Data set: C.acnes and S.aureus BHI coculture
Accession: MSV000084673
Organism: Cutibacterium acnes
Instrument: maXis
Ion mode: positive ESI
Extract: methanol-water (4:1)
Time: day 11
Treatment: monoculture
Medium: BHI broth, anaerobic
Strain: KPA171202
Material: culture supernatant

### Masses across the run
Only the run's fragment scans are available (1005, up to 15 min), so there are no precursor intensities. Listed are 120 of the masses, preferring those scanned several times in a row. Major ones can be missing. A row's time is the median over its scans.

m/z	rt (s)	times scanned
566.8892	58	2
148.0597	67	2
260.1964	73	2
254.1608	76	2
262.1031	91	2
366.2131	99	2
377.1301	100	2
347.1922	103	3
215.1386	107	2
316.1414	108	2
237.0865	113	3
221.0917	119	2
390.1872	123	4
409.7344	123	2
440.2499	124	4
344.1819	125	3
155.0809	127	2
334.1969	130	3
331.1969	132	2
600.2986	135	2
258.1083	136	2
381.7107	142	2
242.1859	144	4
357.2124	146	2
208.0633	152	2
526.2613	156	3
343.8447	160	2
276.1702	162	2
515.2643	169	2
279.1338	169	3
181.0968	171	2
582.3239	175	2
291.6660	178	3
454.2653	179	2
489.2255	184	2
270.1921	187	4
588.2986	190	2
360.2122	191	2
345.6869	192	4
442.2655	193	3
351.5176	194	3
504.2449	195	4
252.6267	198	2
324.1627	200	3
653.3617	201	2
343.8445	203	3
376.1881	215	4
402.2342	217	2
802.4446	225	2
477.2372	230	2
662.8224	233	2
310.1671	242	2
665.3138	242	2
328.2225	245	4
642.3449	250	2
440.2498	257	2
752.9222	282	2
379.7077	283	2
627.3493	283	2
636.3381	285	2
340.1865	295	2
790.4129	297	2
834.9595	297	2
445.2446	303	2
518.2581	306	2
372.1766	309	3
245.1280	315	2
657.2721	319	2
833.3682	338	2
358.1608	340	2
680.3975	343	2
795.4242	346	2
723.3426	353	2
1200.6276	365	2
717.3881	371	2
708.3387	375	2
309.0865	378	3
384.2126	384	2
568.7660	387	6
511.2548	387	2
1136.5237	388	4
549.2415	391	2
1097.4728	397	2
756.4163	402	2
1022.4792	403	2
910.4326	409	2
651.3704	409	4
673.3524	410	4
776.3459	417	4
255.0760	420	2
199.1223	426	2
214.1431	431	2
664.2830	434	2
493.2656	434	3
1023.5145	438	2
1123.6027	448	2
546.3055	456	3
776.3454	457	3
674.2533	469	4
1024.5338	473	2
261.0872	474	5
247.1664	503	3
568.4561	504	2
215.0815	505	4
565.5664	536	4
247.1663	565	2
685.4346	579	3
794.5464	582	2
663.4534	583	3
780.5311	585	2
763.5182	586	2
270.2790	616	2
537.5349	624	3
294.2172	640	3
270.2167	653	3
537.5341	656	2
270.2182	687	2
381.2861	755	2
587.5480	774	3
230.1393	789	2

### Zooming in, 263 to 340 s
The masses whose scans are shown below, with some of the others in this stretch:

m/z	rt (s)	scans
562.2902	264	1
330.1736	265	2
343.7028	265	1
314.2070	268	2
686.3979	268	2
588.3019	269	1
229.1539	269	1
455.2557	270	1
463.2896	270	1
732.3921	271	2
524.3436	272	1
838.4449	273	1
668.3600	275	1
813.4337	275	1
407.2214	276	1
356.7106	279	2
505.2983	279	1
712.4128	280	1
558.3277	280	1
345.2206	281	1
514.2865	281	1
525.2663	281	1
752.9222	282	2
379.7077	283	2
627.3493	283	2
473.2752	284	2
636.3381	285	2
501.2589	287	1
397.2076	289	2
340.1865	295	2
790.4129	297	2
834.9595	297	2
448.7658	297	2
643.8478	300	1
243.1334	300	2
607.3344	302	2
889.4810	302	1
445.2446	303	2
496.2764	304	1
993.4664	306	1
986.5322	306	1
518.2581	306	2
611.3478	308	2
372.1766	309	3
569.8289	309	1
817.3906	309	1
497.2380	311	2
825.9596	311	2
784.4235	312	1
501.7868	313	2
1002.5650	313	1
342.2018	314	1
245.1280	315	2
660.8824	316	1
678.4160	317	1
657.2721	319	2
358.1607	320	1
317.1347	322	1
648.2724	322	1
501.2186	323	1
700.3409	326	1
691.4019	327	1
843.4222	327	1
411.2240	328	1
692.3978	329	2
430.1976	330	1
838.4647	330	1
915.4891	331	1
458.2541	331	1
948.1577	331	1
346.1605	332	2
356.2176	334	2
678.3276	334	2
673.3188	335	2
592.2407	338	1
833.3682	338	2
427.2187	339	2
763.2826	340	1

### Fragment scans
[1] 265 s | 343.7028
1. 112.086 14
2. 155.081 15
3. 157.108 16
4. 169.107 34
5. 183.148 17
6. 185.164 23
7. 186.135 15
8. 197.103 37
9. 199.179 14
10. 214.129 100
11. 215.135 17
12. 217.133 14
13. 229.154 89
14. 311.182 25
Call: Low-mass fragments fit 112.086 C5H10N3+. No confident formula. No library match.

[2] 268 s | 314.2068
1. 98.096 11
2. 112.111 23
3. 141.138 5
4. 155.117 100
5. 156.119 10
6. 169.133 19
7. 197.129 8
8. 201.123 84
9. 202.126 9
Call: Likely formula C15H27N3O4 ([M+H]+, ion C15H28N3O4+). (p = 0.72). Likely class: Carboxylic acids and derivatives.
Peaks: 201.123 C9H17N2O3+; 169.133 C9H17N2O+; 155.117 C8H15N2O+; 141.138 C8H17N2+; 112.111 C7H14N+; 98.096 C6H12N+

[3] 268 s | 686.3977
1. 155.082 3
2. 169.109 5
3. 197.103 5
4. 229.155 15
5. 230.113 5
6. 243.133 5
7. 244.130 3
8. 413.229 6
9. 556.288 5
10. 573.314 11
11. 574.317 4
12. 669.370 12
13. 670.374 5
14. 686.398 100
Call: Tentatively CCC(C)C(NC(=O)C1CCCN1C(=O)C(Cc1ccccc1)NC(=O)C1CCCN1C(=O)CNC(=O)C(N)CCCNC(=N)N)C(=O)O or a related isomer (C33H51N9O7, [M+H]+). (p = 0.62). Likely class: Polypeptides.
Peaks: 686.398 C33H52N9O7+ precursor; 669.370 C33H49N8O7+ loss of NH3; 244.130 C11H14N7+; 243.133 C11H19N2O4+; 229.155 C11H21N2O3+; 197.103 C8H13N4O2+; 169.109 C7H13N4O+; 155.082 C7H11N2O2+

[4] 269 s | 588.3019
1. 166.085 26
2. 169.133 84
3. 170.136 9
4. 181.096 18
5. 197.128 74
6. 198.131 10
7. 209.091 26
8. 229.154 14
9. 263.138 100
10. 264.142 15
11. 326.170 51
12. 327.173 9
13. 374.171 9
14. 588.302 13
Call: [M+H]+ of C29H41N5O8; probably CC(C)C(NC(=O)C1CCCN1)C(=O)NC(CCC(=O)O)C(=O)N1CCCC1C(=O)NC(Cc1ccccc1)C(=O)O or a near isomer. (p = 0.80). Likely class: Polypeptides.
Peaks: 588.302 C29H42N5O8+ precursor; 326.170 C15H24N3O5+; 263.138 C14H19N2O3+; 229.154 C11H21N2O3+; 209.091 C10H13N2O3+; 197.128 C10H17N2O2+; 181.096 C9H13N2O2+; 169.133 C9H17N2O+; 166.085 C9H12NO2+

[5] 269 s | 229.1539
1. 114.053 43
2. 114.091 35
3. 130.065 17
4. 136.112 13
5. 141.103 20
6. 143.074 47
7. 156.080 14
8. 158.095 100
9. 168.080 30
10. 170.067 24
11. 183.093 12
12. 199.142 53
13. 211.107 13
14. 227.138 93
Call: Tentative composition C11H21N2O3+. This spectrum alone may not be enough to confirm it.

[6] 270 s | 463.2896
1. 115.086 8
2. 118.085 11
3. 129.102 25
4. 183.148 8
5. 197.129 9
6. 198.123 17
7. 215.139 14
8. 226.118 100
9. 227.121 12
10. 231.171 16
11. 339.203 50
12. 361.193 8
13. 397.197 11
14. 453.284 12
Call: Low-mass fragments fit 129.102 C6H13N2O+, 115.086 C5H11N2O+. No confident formula. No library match.

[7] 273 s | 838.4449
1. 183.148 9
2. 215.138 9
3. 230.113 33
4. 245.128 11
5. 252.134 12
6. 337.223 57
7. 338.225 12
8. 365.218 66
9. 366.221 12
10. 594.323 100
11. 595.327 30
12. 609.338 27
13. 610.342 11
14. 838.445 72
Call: Tentatively CCC(C)C(NC(=O)C1CCCN1C(=O)CNC(=O)C1CCCN1C(=O)C(Cc1ccccc1)NC(=O)C1CCCN1)C(=O)N1CCCC1C(=O)NC(CC(N)=O)C(=O)O or a related isomer (C41H59N9O10, [M+H]+). (p = 0.52). Likely class: Peptidomimetics.
Peaks: 838.445 C41H60N9O10+ precursor; 337.223 C17H29N4O3+; 252.134 C12H18N3O3+; 245.128 C14H17N2O2+; 215.138 C10H19N2O3+; 183.148 C10H19N2O+

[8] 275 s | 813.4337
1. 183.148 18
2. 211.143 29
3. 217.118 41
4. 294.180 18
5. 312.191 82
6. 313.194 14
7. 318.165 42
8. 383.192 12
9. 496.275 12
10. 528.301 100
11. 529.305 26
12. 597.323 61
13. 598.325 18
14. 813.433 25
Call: Likely formula C36H60N8O13 ([M+H]+, ion C36H61N8O13+). (p = 0.81).
Peaks: 813.433 C36H61N8O13+ precursor; 496.275 C23H38N5O7+; 294.180 C15H24N3O3+; 217.118 C9H17N2O4+; 211.143 C11H19N2O2+; 183.148 C10H19N2O+

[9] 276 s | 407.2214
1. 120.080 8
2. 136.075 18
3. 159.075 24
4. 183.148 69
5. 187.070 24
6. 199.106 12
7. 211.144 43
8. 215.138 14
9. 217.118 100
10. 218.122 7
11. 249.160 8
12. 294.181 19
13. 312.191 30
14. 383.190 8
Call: Low-mass fragments fit 159.075 C6H11N2O3+, 136.075 C8H10NO+, 120.080 C8H10N+. Often a marker: 136.075 (tyrosine immonium); isomers are possible. No confident formula. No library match.

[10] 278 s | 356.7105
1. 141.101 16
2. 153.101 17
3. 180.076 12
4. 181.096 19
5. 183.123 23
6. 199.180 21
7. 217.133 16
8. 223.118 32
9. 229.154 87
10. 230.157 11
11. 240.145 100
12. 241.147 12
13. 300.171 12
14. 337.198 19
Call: Low-mass fragments fit 153.101 C8H13N2O+, 141.101 C7H13N2O+. No confident formula. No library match.

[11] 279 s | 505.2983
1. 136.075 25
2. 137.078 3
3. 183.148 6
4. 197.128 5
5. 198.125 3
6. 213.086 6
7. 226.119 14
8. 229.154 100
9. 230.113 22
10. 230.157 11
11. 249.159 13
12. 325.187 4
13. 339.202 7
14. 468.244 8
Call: Likely formula C26H40N4O6 ([M+H]+, ion C26H41N4O6+). (p = 0.89).
Peaks: 249.159 C14H21N2O2+; 230.113 C9H16N3O4+; 229.154 C11H21N2O3+; 226.119 C12H18O4+•; 213.086 C9H13N2O4+; 197.128 C10H17N2O2+; 183.148 C10H19N2O+; 136.075 C8H10NO+

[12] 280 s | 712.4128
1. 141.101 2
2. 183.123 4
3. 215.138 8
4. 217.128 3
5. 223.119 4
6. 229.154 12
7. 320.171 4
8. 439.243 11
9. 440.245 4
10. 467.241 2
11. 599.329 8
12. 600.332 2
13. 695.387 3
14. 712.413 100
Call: Tentative composition C35H54N9O7+. (p = 0.64).
Peaks: 712.413 C35H54N9O7+ precursor; 695.387 C35H51N8O7+ loss of NH3; 467.241 C28H35O6+; 320.171 C15H22N5O3+; 229.154 C11H21N2O3+; 223.119 C10H15N4O2+; 217.128 C8H17N4O3+; 215.138 C10H19N2O3+; 183.123 C8H15N4O+; 141.101 C7H13N2O+

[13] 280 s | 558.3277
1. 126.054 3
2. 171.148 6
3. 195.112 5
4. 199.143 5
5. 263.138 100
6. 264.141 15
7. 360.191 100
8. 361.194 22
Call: [M+H]+ of C29H43N5O6; probably CC(C)C(N)C(=O)NC(C(=O)N1CCCC1C(=O)N1CCCC1C(=O)NC(Cc1ccccc1)C(=O)O)C(C)C or a near isomer. (p = 0.78). Likely class: Polypeptides.
Peaks: 360.191 C19H26N3O4+; 263.138 C14H19N2O3+; 199.143 C10H19N2O2+; 195.112 C10H15N2O2+; 171.148 C9H19N2O+

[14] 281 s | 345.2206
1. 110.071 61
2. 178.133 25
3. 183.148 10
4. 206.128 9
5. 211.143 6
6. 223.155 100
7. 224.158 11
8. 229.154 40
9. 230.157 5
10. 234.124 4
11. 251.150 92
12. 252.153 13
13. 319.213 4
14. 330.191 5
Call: Probably not a sample metabolite as such: magnesium adduct ion, MgC13H34N2O5Na+. (p = 0.51)

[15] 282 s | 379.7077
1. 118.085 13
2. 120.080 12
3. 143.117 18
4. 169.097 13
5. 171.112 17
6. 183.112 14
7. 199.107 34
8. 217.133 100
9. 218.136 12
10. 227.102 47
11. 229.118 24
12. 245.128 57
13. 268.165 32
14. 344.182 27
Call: Low-mass fragments fit 171.112 C8H15N2O2+, 169.097 C8H13N2O2+, 120.080 C8H10N+, 118.085 C5H12NO2+. No confident formula. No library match.

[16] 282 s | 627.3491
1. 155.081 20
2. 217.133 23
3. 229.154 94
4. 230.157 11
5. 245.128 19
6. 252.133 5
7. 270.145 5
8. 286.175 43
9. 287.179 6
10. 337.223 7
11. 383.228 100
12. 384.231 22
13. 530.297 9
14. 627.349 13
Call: [M+H]+ of C32H46N6O7; probably Isoleucine, L-prolyl-phenylalanyl-prolylglycyl-prolyl-, CCC(C)C(NC(=O)C1CCCN1C(=O)CNC(=O)C1CCCN1C(=O)C(Cc1ccccc1)NC(=O)C1CCCN1)C(=O)O or a near isomer. (p = 0.71). Likely class: Polypeptides.
Peaks: 627.349 C32H47N6O7+ precursor; 286.175 C13H24N3O4+; 252.133 C12H18N3O3+; 245.128 C14H17N2O2+; 229.154 C11H21N2O3+; 217.133 C13H17N2O+; 155.081 C7H11N2O2+

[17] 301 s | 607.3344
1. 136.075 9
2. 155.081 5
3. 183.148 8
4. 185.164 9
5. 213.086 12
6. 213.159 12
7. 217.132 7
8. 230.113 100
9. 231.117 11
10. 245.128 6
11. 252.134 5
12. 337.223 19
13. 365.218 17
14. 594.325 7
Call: Low-mass fragments fit 155.081 C7H11N2O2+, 136.075 C8H10NO+. No confident formula. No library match.

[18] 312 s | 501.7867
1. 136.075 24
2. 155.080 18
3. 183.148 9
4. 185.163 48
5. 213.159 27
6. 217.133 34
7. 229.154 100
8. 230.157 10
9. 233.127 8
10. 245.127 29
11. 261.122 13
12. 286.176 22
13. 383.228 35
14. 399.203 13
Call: No confident formula. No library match.

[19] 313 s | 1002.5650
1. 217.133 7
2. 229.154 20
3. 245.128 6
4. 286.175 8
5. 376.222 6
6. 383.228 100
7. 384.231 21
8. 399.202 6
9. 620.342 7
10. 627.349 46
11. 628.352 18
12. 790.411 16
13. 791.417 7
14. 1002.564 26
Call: Likely formula C52H75N9O11 ([M+H]+, ion C52H76N9O11+). (p = 0.88).
Peaks: 1002.564 C52H76N9O11+ precursor; 245.128 C14H17N2O2+; 229.154 C11H21N2O3+; 217.133 C13H17N2O+

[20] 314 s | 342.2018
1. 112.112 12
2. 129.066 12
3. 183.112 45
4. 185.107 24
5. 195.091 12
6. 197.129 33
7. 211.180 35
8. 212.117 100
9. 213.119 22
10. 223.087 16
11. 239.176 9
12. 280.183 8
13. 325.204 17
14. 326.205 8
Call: Likely formula C16H27N3O5 ([M+H]+, ion C16H28N3O5+). (p = 0.82).
Peaks: 212.117 C13H14N3+; 211.180 C12H23N2O+; 197.129 C10H17N2O2+; 195.091 C13H11N2+; 185.107 C12H13N2+; 183.112 C9H15N2O2+; 129.066 C5H9N2O2+; 112.112 C7H14N+

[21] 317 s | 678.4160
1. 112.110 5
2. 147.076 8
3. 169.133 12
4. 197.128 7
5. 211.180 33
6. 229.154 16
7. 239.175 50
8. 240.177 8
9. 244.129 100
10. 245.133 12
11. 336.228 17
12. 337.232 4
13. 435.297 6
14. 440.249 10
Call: Tentative composition C33H56N7O8+. (p = 0.56).
Peaks: 440.249 C20H34N5O6+; 336.228 C18H30N3O3+; 239.175 C13H23N2O2+; 229.154 C11H21N2O3+; 211.180 C12H23N2O+; 197.128 C10H17N2O2+; 169.133 C9H17N2O+; 147.076 C5H11N2O3+

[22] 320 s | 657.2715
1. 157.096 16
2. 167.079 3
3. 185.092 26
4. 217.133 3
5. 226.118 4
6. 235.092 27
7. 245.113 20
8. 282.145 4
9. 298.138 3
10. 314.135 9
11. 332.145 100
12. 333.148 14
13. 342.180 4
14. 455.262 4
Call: Likely formula C27H40N6O13 ([M+H]+, ion C27H41N6O13+). (p = 0.77).
Peaks: 342.180 C19H24N3O3+; 185.092 C8H13N2O3+; 157.096 C7H13N2O2+

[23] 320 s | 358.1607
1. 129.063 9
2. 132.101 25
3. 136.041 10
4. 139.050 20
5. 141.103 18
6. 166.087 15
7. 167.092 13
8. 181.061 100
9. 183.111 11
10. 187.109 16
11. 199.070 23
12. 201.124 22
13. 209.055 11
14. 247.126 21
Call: The ion is C15H24N3O7+. Another ion of the same compound would help confirm this. (p = 0.94).
Peaks: 209.055 C9H9N2O4+; 199.070 C8H11N2O4+; 187.109 C11H13N3+•; 183.111 C9H15N2O2+; 181.061 C8H9N2O3+; 167.092 C6H15O5+; 139.050 C6H7N2O2+; 132.101 C6H14NO2+

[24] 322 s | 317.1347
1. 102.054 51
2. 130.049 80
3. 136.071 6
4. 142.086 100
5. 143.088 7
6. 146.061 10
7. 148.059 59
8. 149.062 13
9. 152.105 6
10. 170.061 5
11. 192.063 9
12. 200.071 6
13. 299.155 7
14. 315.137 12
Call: Likely formula C13H20N2O7 ([M+H]+, ion C13H21N2O7+). (p = 0.95). Likely class: Carboxylic acids and derivatives.
Peaks: 200.071 C12H10NO2+; 148.059 C5H10NO4+; 142.086 C7H12NO2+; 130.049 C5H8NO3+; 102.054 C4H8NO2+

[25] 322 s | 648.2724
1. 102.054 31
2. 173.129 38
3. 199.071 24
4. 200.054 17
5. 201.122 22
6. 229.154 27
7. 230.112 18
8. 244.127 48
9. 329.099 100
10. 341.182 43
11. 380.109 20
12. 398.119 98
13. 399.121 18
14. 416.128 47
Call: Low-mass fragments fit 102.054 C4H8NO2+. Tentative formulas, best first: C35H42N3O7S+ 0.12. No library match.

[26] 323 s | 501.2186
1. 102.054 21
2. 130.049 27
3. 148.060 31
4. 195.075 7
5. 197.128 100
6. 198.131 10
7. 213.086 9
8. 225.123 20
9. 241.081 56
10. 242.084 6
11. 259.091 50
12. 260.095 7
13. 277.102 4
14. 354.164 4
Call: Likely formula C21H32N4O10 ([M+H]+, ion C21H33N4O10+). (p = 0.89). Likely class: Polypeptides.
Structure candidates for C21H32N4O10 [M+H]+, most likely first: CC(C)CC(NC(=O)C1CCC(=O)N1)C(=O)NC(CCC(=O)O)C(=O)NC(CCC(=O)O)C(=O)O (in silico), p=8%; CCC(C)C(NC(=O)C1CCC(=O)N1)C(=O)NC(CCC(=O)O)C(=O)NC(CCC(=O)O)C(=O)O (in silico), p=7%; not listed, p=85%
Peaks: 354.164 C16H24N3O6+; 259.091 C10H15N2O6+; 241.081 C10H13N2O5+; 225.123 C11H17N2O3+; 213.086 C9H13N2O4+; 197.128 C10H17N2O2+; 195.075 C9H11N2O3+; 148.060 C5H10NO4+; 130.049 C5H8NO3+; 102.054 C4H8NO2+

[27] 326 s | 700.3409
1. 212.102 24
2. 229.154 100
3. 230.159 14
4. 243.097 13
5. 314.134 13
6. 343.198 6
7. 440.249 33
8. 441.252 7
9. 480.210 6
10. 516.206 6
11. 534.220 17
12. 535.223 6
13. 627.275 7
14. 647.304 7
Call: No confident formula. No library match.

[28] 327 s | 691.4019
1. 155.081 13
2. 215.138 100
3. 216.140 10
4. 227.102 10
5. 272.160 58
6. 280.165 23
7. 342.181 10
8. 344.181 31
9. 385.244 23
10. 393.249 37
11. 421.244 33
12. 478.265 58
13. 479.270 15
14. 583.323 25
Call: Low-mass fragments fit 155.081 C7H11N2O2+. No confident formula. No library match.

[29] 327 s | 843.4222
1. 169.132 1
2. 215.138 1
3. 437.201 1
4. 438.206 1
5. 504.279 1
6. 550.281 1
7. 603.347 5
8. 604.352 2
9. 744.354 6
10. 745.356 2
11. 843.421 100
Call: Likely formula C38H60N8O12 ([M+Na]+, ion C38H60N8NaO12+). Another ion of the same compound would help confirm this. (p = 0.87).
Peaks: 843.421 C38H60N8NaO12+ precursor; 215.138 C10H19N2O3+; 169.132 C9H17N2O+

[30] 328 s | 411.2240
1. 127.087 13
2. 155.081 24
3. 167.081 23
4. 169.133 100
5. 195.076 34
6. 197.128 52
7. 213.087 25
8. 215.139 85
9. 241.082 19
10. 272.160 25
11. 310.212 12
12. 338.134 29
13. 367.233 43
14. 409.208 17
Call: Mass differences fit CO2 to 367.233. Low-mass fragments fit 169.133 C9H17N2O+, 167.081 C8H11N2O2+, 155.081 C7H11N2O2+, 127.087 C6H11N2O+. No confident formula. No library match.

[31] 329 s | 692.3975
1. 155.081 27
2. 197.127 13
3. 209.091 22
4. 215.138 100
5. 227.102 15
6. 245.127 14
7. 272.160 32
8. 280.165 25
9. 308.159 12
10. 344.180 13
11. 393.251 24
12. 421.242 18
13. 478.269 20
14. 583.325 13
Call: Low-mass fragments fit 155.081 C7H11N2O2+. No confident formula. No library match.

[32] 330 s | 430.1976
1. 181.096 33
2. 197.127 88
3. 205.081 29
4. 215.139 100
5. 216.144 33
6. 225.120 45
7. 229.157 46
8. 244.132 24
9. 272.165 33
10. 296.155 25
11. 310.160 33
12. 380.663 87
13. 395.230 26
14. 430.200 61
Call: No confident formula. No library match.

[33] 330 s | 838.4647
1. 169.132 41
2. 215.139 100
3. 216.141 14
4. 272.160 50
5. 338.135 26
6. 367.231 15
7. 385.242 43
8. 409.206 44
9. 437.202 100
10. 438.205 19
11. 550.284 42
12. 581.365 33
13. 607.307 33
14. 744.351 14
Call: Appears at about the same time as scan 29, and the two masses fit one molecule, C38H60N8O12, as [M+Na]+ there and [M+NH4]+ here. So this ion is probably C38H64N9O12+.
Peaks: 215.139 C10H19N2O3+; 169.132 C9H17N2O+

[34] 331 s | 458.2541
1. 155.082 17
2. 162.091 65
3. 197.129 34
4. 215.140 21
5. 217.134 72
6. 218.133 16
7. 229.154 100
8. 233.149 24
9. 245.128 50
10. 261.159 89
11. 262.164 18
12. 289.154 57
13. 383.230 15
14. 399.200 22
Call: No confident formula. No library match.

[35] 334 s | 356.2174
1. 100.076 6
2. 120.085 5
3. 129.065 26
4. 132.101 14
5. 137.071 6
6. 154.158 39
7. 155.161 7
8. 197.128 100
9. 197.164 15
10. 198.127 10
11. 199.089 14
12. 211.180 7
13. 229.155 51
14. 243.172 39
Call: Likely formula C17H29N3O5 ([M+H]+, ion C17H30N3O5+). (p = 0.82).
Peaks: 243.172 C15H21N3+•; 211.180 C12H23N2O+; 198.127 C14H16N+; 197.164 C11H21N2O+; 197.128 C10H17N2O2+; 154.158 C10H20N+; 137.071 C7H9N2O+; 132.101 C6H14NO2+; 129.065 C5H9N2O2+; 100.076 C5H10NO+

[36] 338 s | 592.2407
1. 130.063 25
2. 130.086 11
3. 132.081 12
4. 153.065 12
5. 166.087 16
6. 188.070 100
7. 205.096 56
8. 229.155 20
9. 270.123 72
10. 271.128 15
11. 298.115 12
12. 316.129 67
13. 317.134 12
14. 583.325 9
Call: Tentative composition C30H34N5O8+. (p = 0.57).
Structure candidates, most likely first: O=C(O)CCC(NC(=O)C(Cc1c[nH]c2ccccc12)NC(=O)C1CCC(=O)N1)C(=O)NC(Cc1ccccc1)C(=O)O as [M+H]+ (in silico), p=6%; NC(CCC(=O)O)C(=O)NC(Cc1c[nH]c2ccccc12)C(=O)NC(CCC(=O)O)C(=O)NC(Cc1ccccc1)C(=O)O as [M+H-H2O]+ (in silico), p=4%; not listed, p=90%
Peaks: 298.115 C13H18N2O6+•; 270.123 C15H16N3O2+; 229.155 C14H19N3+•; 205.096 C11H13N2O2+; 188.070 C11H10NO2+; 153.065 C7H9N2O2+; 132.081 C9H10N+; 130.086 C6H12NO2+

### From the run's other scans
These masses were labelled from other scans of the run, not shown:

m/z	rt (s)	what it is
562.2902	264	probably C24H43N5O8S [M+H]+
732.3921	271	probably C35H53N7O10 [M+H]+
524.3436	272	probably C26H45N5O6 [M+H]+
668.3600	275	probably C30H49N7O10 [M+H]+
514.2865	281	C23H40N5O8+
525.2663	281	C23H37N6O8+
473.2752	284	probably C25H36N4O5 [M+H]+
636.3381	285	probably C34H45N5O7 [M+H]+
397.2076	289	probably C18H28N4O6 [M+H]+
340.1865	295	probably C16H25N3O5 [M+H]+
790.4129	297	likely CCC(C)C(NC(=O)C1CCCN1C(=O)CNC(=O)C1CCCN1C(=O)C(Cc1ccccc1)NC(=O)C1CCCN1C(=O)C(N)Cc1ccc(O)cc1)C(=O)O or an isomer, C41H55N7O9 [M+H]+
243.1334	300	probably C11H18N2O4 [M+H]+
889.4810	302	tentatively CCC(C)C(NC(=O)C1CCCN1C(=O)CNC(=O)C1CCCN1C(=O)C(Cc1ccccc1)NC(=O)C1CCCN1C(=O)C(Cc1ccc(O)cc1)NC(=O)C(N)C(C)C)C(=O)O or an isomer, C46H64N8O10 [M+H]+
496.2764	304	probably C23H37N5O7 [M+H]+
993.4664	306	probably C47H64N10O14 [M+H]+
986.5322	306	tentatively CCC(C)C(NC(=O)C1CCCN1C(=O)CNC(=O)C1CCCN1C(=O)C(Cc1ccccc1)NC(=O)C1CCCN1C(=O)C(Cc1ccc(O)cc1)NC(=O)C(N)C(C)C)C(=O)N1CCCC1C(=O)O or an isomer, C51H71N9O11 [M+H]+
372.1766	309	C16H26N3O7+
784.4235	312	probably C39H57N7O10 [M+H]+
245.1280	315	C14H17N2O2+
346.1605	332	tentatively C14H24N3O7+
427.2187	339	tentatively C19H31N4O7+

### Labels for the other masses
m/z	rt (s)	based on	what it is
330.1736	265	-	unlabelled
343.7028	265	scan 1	unlabelled
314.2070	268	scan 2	probably C15H27N3O4 [M+H]+
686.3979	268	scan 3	tentatively CCC(C)C(NC(=O)C1CCCN1C(=O)C(Cc1ccccc1)NC(=O)C1CCCN1C(=O)CNC(=O)C(N)CCCNC(=N)N)C(=O)O or an isomer, C33H51N9O7 [M+H]+
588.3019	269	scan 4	likely CC(C)C(NC(=O)C1CCCN1)C(=O)NC(CCC(=O)O)C(=O)N1CCCC1C(=O)NC(Cc1ccccc1)C(=O)O or an isomer, C29H41N5O8 [M+H]+
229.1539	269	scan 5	tentatively C11H21N2O3+
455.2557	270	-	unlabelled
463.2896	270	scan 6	unlabelled
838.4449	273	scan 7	tentatively CCC(C)C(NC(=O)C1CCCN1C(=O)CNC(=O)C1CCCN1C(=O)C(Cc1ccccc1)NC(=O)C1CCCN1)C(=O)N1CCCC1C(=O)NC(CC(N)=O)C(=O)O or an isomer, C41H59N9O10 [M+H]+
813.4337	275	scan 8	probably C36H60N8O13 [M+H]+
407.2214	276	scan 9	unlabelled
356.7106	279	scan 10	unlabelled
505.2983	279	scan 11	probably C26H40N4O6 [M+H]+
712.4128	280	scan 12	tentatively C35H54N9O7+
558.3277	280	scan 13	likely CC(C)C(N)C(=O)NC(C(=O)N1CCCC1C(=O)N1CCCC1C(=O)NC(Cc1ccccc1)C(=O)O)C(C)C or an isomer, C29H43N5O6 [M+H]+
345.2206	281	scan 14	probably a magnesium adduct ion
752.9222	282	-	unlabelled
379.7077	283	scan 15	unlabelled
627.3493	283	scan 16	likely Isoleucine, L-prolyl-phenylalanyl-prolylglycyl-prolyl- or an isomer, C32H46N6O7 [M+H]+
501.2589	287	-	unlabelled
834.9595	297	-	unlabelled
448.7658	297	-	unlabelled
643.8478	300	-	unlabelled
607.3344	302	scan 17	unlabelled
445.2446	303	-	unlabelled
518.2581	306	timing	probably [M+Na]+ of the molecule that gives 496.2764 (C23H37N5O7)
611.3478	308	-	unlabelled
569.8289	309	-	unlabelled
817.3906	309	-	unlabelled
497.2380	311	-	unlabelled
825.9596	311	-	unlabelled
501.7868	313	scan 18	unlabelled
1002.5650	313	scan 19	probably C52H75N9O11 [M+H]+
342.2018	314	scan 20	probably C16H27N3O5 [M+H]+
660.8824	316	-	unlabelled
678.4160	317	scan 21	tentatively C33H56N7O8+
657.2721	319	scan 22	probably C27H40N6O13 [M+H]+
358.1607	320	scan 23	probably C15H24N3O7+
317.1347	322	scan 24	probably C13H20N2O7 [M+H]+
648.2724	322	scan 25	unlabelled
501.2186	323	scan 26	probably C21H32N4O10 [M+H]+
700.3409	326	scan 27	unlabelled
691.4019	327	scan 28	unlabelled
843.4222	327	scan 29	probably C38H60N8O12 [M+Na]+
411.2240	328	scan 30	unlabelled
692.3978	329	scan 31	unlabelled
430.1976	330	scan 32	unlabelled
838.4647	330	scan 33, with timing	probably [M+NH4]+ of the molecule that gives 843.4222 (C38H60N8O12)
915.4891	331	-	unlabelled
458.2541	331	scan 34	unlabelled
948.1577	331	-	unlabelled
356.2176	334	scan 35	probably C17H29N3O5 [M+H]+
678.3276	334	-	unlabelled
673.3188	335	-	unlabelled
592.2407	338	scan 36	tentatively C30H34N5O8+
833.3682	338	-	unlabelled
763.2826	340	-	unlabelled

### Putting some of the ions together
- At 304 s, 2 masses probably come from one molecule, C23H37N5O7: 496.2764 [M+H]+ and 518.2581 [M+Na]+.
- At 327 s, 2 masses probably come from one molecule, C38H60N8O12: 843.4222 [M+Na]+ and 838.4647 [M+NH4]+.